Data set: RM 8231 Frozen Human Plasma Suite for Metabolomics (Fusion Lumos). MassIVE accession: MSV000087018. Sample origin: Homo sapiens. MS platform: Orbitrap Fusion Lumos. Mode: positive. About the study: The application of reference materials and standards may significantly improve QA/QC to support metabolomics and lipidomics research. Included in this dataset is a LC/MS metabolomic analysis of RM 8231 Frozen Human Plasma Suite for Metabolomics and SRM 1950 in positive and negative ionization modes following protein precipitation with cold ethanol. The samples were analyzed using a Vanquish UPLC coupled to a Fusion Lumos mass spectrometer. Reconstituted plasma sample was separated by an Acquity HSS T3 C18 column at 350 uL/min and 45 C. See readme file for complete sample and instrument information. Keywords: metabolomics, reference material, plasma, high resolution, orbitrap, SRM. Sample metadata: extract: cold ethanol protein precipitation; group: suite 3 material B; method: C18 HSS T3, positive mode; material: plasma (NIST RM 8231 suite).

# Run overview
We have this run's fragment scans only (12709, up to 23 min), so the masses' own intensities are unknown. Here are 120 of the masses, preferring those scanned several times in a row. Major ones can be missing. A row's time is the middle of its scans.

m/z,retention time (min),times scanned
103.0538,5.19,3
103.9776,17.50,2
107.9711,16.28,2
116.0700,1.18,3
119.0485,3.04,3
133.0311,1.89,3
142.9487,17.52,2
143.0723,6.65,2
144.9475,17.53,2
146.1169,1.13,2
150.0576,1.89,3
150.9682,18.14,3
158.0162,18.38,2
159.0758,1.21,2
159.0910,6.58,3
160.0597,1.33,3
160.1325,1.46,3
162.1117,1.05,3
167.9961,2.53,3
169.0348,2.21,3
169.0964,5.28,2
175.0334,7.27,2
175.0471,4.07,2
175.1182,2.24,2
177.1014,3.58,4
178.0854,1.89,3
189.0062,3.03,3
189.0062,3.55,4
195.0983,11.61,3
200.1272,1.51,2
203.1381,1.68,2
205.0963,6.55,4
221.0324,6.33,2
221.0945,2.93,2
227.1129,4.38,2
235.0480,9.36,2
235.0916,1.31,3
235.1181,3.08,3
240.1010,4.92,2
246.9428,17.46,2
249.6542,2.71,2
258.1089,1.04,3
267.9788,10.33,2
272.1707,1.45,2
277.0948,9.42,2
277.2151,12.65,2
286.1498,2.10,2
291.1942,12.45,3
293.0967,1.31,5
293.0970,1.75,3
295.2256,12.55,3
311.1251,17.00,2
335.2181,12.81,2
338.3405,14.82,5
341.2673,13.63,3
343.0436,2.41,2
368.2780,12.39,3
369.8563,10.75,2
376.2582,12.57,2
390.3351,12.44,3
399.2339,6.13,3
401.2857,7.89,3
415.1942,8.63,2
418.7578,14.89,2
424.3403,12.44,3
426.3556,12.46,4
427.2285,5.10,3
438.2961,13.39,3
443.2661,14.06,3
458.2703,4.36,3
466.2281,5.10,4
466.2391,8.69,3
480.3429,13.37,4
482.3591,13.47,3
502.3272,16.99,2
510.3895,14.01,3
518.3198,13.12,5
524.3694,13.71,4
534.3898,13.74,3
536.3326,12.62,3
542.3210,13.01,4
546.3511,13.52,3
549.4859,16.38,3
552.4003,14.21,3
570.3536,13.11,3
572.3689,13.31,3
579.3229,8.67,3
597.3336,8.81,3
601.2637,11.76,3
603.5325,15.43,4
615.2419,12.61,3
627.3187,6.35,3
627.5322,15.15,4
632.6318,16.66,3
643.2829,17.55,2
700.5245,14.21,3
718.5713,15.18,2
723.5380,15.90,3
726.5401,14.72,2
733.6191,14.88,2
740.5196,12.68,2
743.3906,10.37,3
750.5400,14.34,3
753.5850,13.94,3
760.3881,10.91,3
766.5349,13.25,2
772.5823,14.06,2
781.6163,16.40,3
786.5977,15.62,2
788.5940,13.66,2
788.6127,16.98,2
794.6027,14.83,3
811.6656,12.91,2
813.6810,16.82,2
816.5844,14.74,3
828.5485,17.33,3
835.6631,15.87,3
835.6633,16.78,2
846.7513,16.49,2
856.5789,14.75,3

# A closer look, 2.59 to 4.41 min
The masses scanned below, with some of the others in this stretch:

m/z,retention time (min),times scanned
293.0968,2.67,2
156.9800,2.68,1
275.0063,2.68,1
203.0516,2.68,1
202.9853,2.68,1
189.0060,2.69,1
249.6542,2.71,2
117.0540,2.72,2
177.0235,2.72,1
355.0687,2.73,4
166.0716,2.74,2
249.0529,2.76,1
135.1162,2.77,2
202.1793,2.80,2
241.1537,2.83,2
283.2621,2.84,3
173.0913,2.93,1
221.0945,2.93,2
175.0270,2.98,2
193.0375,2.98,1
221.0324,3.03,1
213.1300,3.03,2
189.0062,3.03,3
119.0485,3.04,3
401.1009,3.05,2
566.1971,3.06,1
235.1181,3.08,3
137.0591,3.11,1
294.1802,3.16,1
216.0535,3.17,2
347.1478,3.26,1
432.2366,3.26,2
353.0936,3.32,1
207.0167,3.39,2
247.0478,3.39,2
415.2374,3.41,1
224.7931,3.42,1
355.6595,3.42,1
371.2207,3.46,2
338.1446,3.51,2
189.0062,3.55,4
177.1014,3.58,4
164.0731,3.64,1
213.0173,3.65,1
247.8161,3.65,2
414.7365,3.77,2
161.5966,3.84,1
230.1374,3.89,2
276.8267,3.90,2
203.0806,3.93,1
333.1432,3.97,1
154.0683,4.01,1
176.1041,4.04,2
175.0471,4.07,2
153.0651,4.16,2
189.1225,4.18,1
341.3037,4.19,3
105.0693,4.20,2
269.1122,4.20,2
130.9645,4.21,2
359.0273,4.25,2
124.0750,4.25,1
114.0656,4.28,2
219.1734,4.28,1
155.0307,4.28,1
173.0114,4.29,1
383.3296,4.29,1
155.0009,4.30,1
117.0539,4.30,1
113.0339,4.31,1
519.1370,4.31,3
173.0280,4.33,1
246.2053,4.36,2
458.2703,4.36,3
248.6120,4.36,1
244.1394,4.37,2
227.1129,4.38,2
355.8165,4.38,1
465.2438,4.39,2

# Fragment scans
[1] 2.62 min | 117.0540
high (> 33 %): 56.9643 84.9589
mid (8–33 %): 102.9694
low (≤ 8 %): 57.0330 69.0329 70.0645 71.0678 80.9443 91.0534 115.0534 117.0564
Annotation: Best ion formula, uncertain: C5H9O3+. This spectrum alone may not be enough to confirm it. Much of the strong signal is not assigned to this ion.

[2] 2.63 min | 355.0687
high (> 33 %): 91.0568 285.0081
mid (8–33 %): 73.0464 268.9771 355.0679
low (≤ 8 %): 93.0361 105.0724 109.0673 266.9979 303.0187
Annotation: Reads as siloxane background ion. Estimated probability 0.95.

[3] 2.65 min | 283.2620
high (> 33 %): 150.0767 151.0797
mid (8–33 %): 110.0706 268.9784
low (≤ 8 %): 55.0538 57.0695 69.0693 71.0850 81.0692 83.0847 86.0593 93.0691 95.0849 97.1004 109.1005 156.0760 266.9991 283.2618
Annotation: Ion formula C18H35O2+; adduct and structure open. A better scan would help confirm this. Much of the strong signal is not assigned to this ion.

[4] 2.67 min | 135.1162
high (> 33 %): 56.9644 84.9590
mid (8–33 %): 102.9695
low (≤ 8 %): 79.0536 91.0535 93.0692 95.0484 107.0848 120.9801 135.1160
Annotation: Best ion formula, uncertain: C10H15+. Another ion of the same compound would help confirm this. Much of the strong signal is not assigned to this ion.

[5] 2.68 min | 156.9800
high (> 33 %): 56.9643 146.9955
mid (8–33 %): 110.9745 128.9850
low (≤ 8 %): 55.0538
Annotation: Losses from the precursor: CO to 128.9850, CH2O2 to 110.9745.

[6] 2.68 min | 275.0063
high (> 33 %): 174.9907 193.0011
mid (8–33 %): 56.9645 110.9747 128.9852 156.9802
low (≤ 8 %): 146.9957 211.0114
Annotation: Reads as metal adduct ion. Estimated probability 0.89.

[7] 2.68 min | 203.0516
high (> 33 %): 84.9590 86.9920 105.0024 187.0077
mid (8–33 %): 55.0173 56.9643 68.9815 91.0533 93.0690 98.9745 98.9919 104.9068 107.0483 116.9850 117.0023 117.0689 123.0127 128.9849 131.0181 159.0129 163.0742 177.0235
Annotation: Low-mass fragments fit 117.0689 C9H9+, 91.0533 C7H7+. Possible markers: 91.0533 (benzyl or tropylium).

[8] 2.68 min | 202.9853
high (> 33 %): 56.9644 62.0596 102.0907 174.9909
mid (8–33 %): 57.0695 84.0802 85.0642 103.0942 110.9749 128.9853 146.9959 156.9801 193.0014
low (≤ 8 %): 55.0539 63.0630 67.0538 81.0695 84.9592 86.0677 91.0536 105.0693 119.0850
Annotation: Losses from the precursor: CO to 174.9909, CH2O2 to 156.9801, C2H2O3 to 128.9853.

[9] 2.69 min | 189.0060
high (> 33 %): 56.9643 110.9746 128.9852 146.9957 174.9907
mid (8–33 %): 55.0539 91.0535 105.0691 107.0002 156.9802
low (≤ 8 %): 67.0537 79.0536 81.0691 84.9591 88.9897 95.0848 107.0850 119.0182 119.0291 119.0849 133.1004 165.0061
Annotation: Losses from the precursor: CH4O to 156.9802, C2H2O to 146.9957, C2H4O2 to 128.9852, C5H8O4 to 56.9643.

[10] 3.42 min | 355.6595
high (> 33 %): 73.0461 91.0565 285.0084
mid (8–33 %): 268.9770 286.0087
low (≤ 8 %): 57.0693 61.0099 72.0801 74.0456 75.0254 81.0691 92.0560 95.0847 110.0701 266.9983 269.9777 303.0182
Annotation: Reads as siloxane background ion. Estimated probability 0.95.

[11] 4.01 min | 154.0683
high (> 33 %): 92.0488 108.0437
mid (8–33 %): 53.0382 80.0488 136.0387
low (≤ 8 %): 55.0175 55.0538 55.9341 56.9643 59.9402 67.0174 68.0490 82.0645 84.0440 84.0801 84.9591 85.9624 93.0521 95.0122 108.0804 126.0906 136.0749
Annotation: Low-mass fragments fit 108.0804 C7H10N+, 92.0488 C6H6N+, 80.0488 C5H6N+, 53.0382 C4H5+.

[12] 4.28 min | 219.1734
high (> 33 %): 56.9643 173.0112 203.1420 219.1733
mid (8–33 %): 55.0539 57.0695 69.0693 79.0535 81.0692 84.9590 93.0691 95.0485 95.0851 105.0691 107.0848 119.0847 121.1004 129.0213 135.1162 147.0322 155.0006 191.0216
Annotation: Ion formula C15H23O+; adduct and structure open. Estimated probability 1.00.
Candidates for C15H24O2 [M+H-H2O]+, with the chance of each: 3,5-Di-tert-butyl-4-hydroxybenzyl alcohol, CC(C)(C)c1cc(CO)cc(C(C)(C)C)c1O (0.28); none of these (0.72)
Peak formulas, by exact mass: 55.0539 C4H7+; 57.0695 C4H9+; 69.0693 C5H9+; 79.0535 C6H7+; 81.0692 C6H9+; 93.0691 C7H9+; 95.0485 C6H7O+; 95.0851 C7H11+; 105.0691 C8H9+; 107.0848 C8H11+; 119.0847 C9H11+; 121.1004 C9H13+ (C6H10O lost); 135.1162 C10H15+ (C5H8O lost); 203.1420 C14H19O+ (CH4 lost); 219.1733 C15H23O+ (precursor)

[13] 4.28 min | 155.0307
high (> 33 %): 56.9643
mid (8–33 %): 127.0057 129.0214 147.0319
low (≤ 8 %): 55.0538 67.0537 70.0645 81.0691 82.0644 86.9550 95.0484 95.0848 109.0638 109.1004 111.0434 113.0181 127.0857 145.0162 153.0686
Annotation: No annotation.

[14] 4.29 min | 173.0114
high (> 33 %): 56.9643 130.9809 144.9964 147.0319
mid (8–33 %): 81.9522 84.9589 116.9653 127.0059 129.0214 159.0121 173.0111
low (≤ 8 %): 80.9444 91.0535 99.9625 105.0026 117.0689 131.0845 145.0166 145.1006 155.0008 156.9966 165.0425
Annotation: Reads as magnesium adduct ion (MgC5H9O3S+). Estimated probability 0.63.

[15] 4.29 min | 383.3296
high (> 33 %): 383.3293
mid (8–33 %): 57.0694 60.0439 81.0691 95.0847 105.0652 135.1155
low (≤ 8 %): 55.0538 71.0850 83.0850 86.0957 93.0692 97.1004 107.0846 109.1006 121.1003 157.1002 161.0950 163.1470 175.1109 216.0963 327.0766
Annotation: Low-mass fragments fit 163.1470 C12H19+, 157.1002 C12H13+, 135.1155 C10H15+, 121.1003 C9H13+, 109.1006 C8H13+, 107.0846 C8H11+, 105.0652 C3H9N2O2+, 97.1004 C7H13+, 95.0847 C7H11+, 93.0692 C7H9+, 86.0957 C5H12N+, 83.0850 C6H11+, 81.0691 C6H9+, 71.0850 C5H11+, 60.0439 C2H6NO+, 57.0694 C4H9+, 55.0538 C4H7+. Possible markers: 86.0957 (leucine or isoleucine immonium).

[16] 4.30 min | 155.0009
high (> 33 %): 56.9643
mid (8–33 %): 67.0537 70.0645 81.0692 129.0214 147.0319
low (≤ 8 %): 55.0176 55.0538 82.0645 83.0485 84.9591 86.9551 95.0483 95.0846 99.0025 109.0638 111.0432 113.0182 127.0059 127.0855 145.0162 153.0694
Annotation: Unknown.

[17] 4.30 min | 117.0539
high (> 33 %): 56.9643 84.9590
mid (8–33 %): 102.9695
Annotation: Best ion formula, uncertain: C5H9O3+. This spectrum alone may not be enough to confirm it. Much of the strong signal is not assigned to this ion.

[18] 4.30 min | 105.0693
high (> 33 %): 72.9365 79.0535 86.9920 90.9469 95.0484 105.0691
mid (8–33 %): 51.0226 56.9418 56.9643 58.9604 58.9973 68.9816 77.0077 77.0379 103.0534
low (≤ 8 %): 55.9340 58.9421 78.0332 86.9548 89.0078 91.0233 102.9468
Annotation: Best ion formula, uncertain: C8H9+. Much of the strong signal is not assigned to this ion.

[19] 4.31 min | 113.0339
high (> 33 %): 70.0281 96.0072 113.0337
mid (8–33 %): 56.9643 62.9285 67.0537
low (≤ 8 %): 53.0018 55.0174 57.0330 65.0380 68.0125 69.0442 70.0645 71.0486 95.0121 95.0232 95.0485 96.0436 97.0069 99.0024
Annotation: [M+H]+ of C4H4N2O2; best candidate, uncertain: Uracil, O=c1cc[nH]c(=O)[nH]1. Estimated probability 0.61. Class: Diazines.
Candidates for C4H4N2O2 [M+H]+, with the chance of each: Uracil, O=c1cc[nH]c(=O)[nH]1 (0.61); none of these (0.39)
Peak formulas, by exact mass: 68.0125 C3H2NO+ (CH3NO lost); 70.0281 C3H4NO+ (HNCO lost); 95.0232 C4H3N2O+ (H2O lost); 96.0072 C4H2NO2+ (NH3 lost); 113.0337 C4H5N2O2+ (precursor)

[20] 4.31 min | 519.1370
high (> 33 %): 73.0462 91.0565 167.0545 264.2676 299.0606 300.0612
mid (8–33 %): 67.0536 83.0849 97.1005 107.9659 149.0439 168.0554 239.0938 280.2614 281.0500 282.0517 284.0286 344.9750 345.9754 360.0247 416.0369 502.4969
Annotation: Low-mass fragments fit 149.0439 C5H9O5+, 97.1005 C7H13+, 83.0849 C6H11+, 67.0536 C5H7+.

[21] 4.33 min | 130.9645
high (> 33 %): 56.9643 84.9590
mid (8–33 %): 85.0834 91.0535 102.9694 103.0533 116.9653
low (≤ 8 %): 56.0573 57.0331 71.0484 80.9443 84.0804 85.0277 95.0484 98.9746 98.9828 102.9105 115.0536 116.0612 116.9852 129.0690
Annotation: Reads as calcium adduct ion (CaC2H3O4+). A better scan would help confirm this. Estimated probability 0.83.

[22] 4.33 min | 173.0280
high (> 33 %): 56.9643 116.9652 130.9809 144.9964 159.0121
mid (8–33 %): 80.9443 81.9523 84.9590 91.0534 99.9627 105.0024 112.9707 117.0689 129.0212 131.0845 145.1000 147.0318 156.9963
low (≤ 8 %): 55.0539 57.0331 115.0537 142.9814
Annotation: Reads as inorganic or metal-containing ion. A better scan would help confirm this. Estimated probability 0.78.

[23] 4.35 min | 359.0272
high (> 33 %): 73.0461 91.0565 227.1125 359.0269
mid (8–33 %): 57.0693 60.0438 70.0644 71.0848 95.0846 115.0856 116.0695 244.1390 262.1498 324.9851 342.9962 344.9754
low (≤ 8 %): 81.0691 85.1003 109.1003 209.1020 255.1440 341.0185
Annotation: Low-mass fragments fit 116.0695 C5H10NO2+, 115.0856 C5H11N2O+, 109.1003 C8H13+, 95.0846 C7H11+, 85.1003 C6H13+, 81.0691 C6H9+, 71.0848 C5H11+, 70.0644 C4H8N+, 60.0438 C2H6NO+, 57.0693 C4H9+. Possible markers: 70.0644 (proline immonium).

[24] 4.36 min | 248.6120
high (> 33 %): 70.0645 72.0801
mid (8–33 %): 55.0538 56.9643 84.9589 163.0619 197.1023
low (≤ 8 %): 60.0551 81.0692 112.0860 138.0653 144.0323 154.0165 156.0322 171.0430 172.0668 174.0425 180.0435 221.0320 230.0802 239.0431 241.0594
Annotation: No annotation.

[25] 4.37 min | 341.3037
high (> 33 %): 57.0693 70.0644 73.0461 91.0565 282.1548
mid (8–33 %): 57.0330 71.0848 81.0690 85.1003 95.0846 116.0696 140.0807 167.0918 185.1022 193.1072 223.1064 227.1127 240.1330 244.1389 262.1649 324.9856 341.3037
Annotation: Low-mass fragments fit 140.0807 C6H10N3O+, 116.0696 C5H10NO2+, 95.0846 C7H11+, 85.1003 C6H13+, 81.0690 C6H9+, 71.0848 C5H11+, 70.0644 C4H8N+, 57.0693 C4H9+, 57.0330 C3H5O+. Possible markers: 70.0644 (proline immonium).

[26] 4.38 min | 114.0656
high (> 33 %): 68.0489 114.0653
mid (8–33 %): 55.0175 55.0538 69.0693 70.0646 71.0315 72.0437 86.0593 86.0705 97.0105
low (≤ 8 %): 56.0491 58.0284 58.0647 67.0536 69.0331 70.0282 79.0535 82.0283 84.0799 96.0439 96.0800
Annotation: Likely formula C4H7N3O ([M+H]+, ion C4H8N3O+).

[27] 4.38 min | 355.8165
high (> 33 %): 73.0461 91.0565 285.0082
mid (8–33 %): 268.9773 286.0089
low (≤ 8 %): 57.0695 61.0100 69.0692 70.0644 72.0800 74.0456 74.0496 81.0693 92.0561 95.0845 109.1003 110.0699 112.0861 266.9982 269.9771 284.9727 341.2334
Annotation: Low-mass fragments fit 72.0800 C4H10N+, 70.0644 C4H8N+.

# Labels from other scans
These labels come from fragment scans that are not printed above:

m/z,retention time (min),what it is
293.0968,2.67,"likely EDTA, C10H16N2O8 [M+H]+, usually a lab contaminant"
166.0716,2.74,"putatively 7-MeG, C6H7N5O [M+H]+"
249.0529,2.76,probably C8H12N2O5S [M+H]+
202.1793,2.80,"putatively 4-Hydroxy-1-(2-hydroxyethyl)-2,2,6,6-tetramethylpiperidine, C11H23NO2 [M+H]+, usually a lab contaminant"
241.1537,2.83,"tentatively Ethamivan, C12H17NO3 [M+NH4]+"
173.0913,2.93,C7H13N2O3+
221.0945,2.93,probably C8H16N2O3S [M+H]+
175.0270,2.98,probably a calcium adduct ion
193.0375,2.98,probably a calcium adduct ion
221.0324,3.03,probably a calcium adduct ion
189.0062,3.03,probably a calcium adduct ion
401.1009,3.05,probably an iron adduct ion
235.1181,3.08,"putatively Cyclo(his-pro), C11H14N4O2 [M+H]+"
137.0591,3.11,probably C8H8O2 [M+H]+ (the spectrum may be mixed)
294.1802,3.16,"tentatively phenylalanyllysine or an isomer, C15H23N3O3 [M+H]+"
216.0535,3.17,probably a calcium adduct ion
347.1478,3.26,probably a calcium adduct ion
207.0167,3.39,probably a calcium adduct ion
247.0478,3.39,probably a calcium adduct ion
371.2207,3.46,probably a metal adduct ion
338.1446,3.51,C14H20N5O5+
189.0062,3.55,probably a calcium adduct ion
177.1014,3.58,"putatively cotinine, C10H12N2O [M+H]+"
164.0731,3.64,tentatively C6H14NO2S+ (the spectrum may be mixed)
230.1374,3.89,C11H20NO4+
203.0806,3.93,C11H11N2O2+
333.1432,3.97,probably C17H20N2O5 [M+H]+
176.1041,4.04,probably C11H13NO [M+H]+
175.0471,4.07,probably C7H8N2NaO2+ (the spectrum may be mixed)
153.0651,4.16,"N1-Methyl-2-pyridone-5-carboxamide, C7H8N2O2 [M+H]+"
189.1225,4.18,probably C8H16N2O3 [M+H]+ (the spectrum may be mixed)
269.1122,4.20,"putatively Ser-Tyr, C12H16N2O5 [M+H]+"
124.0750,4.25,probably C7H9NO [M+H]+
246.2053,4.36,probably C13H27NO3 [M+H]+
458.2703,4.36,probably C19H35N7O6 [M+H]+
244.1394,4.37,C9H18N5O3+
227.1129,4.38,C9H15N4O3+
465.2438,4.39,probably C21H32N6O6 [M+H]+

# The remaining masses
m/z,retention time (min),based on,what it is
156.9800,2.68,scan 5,unknown
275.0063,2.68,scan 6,probably a metal adduct ion
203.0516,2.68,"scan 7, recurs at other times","unknown (perhaps background, or a peak's tail)"
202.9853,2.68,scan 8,unknown
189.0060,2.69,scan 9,unknown
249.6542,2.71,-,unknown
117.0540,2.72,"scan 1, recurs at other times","tentatively C5H9O3+ (the spectrum may be mixed) (perhaps background, or a peak's tail)"
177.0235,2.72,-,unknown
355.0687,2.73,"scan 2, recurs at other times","probably a siloxane background ion (perhaps background, or a peak's tail)"
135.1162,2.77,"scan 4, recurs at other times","tentatively C10H15+ (the spectrum may be mixed) (perhaps background, or a peak's tail)"
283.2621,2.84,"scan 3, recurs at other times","probably C18H35O2+ (the spectrum may be mixed) (perhaps background, or a peak's tail)"
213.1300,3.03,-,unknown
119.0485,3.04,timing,probably [M+H-H2O]+ of the molecule that gives 137.0591 (C8H8O2)
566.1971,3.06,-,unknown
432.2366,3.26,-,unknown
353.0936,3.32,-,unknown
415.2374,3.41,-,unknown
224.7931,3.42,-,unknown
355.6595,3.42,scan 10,probably a siloxane background ion
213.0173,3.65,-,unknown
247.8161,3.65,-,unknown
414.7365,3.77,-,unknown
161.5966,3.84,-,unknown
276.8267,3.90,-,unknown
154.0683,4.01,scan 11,unknown
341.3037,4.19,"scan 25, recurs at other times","unknown (perhaps background, or a peak's tail)"
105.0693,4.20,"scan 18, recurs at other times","tentatively C8H9+ (the spectrum may be mixed) (perhaps background, or a peak's tail)"
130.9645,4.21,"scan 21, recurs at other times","probably a calcium adduct ion (perhaps background, or a peak's tail)"
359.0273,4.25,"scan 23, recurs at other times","unknown (perhaps background, or a peak's tail)"
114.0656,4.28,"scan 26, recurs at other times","probably C4H7N3O [M+H]+ (perhaps background, or a peak's tail)"
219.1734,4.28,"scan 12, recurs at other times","C15H23O+ (perhaps background, or a peak's tail)"
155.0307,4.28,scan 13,unknown
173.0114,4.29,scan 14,probably a magnesium adduct ion
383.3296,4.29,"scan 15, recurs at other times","unknown (perhaps background, or a peak's tail)"
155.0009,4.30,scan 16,unknown
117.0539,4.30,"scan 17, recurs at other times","tentatively C5H9O3+ (the spectrum may be mixed) (perhaps background, or a peak's tail)"
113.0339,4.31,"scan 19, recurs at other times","tentatively Uracil, C4H4N2O2 [M+H]+ (perhaps background, or a peak's tail)"
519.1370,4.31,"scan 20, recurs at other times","unknown (perhaps background, or a peak's tail)"
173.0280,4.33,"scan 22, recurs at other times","probably an inorganic or metal-containing ion (perhaps background, or a peak's tail)"
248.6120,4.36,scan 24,unknown
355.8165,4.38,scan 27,unknown

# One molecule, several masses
- At 3.11 min, 2 masses probably come from one molecule, C8H8O2: 137.0591 [M+H]+ and 119.0485 [M+H-H2O]+.